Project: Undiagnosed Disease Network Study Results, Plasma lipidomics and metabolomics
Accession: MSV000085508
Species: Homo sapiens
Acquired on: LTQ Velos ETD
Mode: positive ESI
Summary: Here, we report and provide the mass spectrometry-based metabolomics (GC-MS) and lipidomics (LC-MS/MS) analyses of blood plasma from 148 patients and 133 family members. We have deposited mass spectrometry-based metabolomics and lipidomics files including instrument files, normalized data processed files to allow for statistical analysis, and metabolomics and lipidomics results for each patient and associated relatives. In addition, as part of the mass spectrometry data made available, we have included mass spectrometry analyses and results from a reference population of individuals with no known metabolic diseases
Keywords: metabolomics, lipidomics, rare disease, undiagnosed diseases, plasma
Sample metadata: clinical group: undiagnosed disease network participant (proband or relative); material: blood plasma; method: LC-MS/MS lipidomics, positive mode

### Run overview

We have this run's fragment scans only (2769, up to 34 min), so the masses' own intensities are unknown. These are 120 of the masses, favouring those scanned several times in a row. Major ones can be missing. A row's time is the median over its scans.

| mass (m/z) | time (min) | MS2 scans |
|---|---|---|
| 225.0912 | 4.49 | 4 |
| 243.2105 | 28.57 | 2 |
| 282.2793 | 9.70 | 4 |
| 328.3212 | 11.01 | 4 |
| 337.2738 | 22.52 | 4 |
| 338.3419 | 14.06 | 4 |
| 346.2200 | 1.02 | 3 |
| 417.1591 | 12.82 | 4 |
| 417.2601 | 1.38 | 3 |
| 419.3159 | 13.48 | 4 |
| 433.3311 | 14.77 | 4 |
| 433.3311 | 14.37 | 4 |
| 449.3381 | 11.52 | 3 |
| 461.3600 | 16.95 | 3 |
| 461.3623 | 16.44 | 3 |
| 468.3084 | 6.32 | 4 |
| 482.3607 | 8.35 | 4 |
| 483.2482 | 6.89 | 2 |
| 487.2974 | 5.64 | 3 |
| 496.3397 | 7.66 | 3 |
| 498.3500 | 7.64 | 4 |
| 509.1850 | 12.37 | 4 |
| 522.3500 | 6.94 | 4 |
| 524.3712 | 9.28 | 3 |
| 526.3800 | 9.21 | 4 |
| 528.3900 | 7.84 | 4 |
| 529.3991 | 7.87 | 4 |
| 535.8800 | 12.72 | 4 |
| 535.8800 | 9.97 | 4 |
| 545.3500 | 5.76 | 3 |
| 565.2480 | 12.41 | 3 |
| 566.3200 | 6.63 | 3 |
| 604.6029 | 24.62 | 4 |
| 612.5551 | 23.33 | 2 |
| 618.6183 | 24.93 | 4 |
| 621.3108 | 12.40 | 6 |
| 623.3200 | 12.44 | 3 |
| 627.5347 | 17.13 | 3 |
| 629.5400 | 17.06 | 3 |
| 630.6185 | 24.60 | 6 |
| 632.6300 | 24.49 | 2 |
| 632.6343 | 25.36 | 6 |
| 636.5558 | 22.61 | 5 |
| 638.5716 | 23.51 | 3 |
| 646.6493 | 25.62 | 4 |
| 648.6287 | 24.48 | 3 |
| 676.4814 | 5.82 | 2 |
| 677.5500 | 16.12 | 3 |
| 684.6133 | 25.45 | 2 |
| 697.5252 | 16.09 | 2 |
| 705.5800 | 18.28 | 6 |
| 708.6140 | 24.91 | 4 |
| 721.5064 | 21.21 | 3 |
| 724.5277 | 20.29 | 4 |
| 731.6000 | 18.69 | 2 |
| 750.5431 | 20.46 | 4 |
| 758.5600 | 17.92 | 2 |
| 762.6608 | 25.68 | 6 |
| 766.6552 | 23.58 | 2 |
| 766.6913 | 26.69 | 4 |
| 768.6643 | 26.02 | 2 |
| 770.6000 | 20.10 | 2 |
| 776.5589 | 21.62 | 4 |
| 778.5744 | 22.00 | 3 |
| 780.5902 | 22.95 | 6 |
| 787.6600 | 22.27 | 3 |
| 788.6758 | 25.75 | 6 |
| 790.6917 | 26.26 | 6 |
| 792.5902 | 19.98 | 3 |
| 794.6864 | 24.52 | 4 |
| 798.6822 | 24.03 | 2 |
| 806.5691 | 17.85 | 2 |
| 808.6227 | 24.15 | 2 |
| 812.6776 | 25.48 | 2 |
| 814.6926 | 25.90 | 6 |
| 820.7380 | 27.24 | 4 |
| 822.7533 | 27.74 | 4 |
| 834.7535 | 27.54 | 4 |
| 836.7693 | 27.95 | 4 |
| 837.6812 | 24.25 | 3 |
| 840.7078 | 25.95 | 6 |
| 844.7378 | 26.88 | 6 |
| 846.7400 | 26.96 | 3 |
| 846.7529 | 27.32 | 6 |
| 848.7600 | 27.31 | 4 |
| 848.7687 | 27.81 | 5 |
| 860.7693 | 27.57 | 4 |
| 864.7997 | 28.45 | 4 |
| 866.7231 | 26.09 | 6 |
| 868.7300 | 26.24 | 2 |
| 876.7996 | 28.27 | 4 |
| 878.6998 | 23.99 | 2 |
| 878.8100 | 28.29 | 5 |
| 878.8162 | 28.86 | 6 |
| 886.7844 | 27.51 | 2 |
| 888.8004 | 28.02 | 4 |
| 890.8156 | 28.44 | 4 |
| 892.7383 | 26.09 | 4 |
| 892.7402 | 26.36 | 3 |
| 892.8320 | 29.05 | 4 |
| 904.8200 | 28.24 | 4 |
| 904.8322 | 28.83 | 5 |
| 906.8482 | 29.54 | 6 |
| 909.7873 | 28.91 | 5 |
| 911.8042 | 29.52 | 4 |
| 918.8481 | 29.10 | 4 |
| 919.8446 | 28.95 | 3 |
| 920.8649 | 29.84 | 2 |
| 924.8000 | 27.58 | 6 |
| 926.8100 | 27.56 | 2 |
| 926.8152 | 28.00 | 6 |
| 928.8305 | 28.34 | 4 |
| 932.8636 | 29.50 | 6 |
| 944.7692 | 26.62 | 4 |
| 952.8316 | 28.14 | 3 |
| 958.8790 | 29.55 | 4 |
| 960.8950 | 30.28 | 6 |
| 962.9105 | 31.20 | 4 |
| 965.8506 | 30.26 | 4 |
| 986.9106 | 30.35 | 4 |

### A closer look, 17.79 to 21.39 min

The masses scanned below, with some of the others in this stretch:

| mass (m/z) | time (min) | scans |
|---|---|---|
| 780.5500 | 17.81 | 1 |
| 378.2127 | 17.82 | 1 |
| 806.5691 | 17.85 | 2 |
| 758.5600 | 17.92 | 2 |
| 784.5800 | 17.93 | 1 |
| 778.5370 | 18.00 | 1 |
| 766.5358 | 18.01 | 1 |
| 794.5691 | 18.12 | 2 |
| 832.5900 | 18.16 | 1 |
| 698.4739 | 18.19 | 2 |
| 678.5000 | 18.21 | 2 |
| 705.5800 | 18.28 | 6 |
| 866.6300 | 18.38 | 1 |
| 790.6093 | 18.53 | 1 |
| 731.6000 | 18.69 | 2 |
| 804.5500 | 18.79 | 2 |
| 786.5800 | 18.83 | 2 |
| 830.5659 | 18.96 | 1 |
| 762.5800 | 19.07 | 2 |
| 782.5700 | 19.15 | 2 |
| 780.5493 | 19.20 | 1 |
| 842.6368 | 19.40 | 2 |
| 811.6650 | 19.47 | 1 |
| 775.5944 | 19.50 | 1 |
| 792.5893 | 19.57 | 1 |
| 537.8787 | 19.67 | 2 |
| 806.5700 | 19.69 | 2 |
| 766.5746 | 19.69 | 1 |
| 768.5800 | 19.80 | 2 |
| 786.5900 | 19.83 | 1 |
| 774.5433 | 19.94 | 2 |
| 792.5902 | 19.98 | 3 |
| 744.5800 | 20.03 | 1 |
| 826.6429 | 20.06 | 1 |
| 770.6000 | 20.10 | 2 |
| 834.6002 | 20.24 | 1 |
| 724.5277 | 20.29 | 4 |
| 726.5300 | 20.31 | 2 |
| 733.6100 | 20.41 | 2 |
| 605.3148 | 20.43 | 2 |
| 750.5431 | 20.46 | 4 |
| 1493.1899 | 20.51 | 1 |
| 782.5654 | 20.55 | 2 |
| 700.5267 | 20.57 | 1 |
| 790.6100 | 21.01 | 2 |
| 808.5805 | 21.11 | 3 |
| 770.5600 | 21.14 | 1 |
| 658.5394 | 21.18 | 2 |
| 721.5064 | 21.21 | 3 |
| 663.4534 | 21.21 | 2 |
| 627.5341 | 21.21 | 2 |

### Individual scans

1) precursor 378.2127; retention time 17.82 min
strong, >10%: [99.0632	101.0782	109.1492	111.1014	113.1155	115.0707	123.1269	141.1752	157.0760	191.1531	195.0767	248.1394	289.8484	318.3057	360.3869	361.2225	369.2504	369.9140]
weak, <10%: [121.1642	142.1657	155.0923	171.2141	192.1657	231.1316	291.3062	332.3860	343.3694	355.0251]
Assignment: Low-mass fragments fit 157.0760 C10H9N2+, 155.0923 C6H11N4O+.

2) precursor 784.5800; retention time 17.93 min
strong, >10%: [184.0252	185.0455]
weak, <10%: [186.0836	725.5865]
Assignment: Tentative composition C44H83NO8P+. A better scan would help confirm this.

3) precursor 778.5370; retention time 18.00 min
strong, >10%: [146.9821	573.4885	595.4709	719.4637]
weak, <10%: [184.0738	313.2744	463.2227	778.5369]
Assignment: Mass differences fit C3H9N to 719.4637. Fragment formulas: 719.4637 C39H69NaO8P+, 573.4885 C37H65O4+, 463.2227 C23H37NaO6P+, 146.9821 C2H5NaO4P+. Tentative composition C42H78NNaO8P+. Confidence 0.51.

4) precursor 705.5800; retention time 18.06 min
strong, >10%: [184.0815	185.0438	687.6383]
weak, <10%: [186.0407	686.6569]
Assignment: Tentative composition C40H82O7P+. A better scan would help confirm this. Some main peaks are unassigned, so the spectrum may be mixed.

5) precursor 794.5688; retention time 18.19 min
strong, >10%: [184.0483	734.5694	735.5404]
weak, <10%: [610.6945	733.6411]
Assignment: Tentative composition C45H81NO8P+. A better scan would help confirm this.

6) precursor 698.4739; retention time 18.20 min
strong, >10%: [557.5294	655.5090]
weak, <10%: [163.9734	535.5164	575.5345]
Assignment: The ion is C36H70NNaO8P+. A better scan would help confirm this. Some main peaks are unassigned, so the spectrum may be mixed.

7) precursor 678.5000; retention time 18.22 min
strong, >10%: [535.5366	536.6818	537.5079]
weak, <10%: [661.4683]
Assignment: Tentative composition C44H69ClNO2+. A better scan would help confirm this.

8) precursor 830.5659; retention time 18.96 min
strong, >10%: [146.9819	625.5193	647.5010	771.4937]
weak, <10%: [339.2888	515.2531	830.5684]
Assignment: Mass differences fit C3H9N to 771.4937. Assigned ions: 771.4937 C43H73NaO8P+, 146.9819 C2H5NaO4P+. Ion C46H82NNaO8P+, likely [M+Na]+ of C46H82NO8P; structure open. Confidence 0.78.

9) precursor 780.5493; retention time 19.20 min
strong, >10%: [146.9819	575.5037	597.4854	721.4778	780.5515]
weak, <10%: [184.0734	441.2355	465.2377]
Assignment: Mass differences fit C3H9N to 721.4778. Peaks explained: 721.4778 C39H71NaO8P+, 146.9819 C2H5NaO4P+. Ion C42H80NNaO8P+, likely [M+Na]+ of C42H80NO8P; structure open. Confidence 0.83.

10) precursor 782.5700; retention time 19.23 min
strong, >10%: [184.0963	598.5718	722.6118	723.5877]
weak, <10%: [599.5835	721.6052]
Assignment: Tentative composition C44H81NO8P+. A better scan would help confirm this. Some main peaks are unassigned, so the spectrum may be mixed.

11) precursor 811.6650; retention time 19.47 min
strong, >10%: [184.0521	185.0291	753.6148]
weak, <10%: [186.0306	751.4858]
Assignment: Tentatively the lipid SM 42:3;O2 (C47H91N2O6P, [M+H]+). A better scan would help confirm this. Confidence 0.58.

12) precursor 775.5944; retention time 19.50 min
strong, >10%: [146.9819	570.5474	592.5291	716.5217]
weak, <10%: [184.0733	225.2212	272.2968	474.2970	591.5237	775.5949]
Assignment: Mass differences fit C3H9N to 716.5217. Tentative composition C42H84N2O8P+. A better scan would help confirm this. Confidence 0.78.

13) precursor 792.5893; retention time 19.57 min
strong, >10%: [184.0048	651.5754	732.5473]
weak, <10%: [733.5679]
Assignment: Tentative composition C46H83NO7P+. A better scan would help confirm this.

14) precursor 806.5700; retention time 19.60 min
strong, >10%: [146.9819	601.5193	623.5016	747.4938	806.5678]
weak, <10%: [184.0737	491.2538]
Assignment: Assigned product ions: 747.4938 C41H73NaO8P+, 146.9819 C2H5NaO4P+. Probably PC 36:3, C44H82NO8P, as [M+Na]+. Confidence 0.83.

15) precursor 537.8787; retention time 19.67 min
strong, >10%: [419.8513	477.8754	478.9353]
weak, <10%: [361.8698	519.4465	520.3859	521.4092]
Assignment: Likely inorganic or metal-containing ion. Confidence 0.65.

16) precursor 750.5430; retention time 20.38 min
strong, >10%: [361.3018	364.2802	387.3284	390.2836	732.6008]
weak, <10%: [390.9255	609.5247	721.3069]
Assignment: Tentative composition C43H77NO7P+.

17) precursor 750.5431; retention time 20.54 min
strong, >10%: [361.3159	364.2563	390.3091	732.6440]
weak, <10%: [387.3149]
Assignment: Tentative composition C43H77NO7P+. A better scan would help confirm this.

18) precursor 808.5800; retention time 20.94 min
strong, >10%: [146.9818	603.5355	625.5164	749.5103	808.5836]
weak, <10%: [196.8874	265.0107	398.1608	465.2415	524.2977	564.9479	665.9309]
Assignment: Tentative composition C44H84NNaO8P+. Confidence 0.64. Likely class: Glycerophospholipids.

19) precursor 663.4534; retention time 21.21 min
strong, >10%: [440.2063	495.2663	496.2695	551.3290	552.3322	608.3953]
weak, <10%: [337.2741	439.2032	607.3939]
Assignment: [M+H]+ of C42H63O4P, probably Tris(2,4-di-tert-butylphenyl)phosphate, CC(C)(C)c1ccc(OP(=O)(Oc2ccc(C(C)(C)C)cc2C(C)(C)C)Oc2ccc(C(C)(C)C)cc2C(C)(C)C)c(C(C)(C)C)c1.

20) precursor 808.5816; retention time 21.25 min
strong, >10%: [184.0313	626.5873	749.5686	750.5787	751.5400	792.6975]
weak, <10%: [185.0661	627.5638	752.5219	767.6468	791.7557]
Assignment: Tentatively the lipid PC 36:2 (C44H84NO8P, [M+Na]+). A better scan would help confirm this. Confidence 0.66.

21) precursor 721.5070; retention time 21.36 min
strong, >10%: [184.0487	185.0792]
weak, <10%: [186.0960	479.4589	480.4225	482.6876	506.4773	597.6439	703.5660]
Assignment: Tentative composition C38H73O12+. A better scan would help confirm this. Some main peaks are unassigned, so the spectrum may be mixed.

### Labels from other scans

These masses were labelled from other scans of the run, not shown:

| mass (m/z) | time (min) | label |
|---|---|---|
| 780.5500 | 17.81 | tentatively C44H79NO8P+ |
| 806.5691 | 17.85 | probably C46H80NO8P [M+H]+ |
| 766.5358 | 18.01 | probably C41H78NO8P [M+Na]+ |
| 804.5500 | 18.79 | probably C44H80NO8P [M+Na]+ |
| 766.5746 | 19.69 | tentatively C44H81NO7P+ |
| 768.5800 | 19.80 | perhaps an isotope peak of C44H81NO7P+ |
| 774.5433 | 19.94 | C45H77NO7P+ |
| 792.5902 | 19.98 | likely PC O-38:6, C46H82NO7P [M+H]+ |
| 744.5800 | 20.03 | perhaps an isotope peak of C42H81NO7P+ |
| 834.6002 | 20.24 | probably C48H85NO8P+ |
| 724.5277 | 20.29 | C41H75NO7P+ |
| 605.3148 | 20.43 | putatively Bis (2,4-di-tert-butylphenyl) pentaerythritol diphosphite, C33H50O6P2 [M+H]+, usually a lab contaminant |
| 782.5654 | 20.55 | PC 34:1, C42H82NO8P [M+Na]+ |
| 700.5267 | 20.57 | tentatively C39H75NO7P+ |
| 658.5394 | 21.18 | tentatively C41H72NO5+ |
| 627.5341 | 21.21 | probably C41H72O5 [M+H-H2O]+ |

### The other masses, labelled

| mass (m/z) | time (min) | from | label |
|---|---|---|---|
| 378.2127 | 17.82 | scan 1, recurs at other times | unknown (perhaps background, or a peak's tail) |
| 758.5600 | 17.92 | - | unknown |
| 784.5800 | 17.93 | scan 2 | tentatively C44H83NO8P+ |
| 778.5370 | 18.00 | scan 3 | tentatively C42H78NNaO8P+ |
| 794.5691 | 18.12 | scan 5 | tentatively C45H81NO8P+ |
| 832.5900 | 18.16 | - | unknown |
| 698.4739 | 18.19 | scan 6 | probably C36H70NNaO8P+ (the spectrum may be mixed) |
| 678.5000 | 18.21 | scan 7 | tentatively C44H69ClNO2+ |
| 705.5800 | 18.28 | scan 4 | tentatively C40H82O7P+ (the spectrum may be mixed) |
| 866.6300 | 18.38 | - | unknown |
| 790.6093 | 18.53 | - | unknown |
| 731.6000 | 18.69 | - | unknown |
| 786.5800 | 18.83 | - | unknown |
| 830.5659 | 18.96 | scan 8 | probably C46H82NO8P [M+Na]+ |
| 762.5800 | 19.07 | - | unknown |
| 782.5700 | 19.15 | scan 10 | tentatively C44H81NO8P+ (the spectrum may be mixed) |
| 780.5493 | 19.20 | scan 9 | probably C42H80NO8P [M+Na]+ |
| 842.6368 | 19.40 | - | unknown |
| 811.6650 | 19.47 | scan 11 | tentatively SM 42:3;O2, C47H91N2O6P [M+H]+ |
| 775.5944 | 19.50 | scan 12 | tentatively C42H84N2O8P+ |
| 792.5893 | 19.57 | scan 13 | tentatively C46H83NO7P+ |
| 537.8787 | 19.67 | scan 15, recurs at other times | probably an inorganic or metal-containing ion (perhaps background, or a peak's tail) |
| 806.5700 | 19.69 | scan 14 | likely PC 36:3, C44H82NO8P [M+Na]+ |
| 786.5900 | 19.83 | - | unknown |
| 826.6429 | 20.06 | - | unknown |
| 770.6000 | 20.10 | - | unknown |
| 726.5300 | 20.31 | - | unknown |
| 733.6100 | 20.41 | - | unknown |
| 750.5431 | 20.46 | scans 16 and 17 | tentatively C43H77NO7P+ |
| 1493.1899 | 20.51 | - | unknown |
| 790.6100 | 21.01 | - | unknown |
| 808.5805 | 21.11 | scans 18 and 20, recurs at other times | tentatively PC 36:2, C44H84NO8P [M+Na]+ (perhaps background, or a peak's tail) |
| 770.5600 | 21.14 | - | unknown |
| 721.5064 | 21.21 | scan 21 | tentatively C38H73O12+ (the spectrum may be mixed) |
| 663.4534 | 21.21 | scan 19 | likely Tris(2,4-di-tert-butylphenyl)phosphate, C42H63O4P [M+H]+, usually a lab contaminant |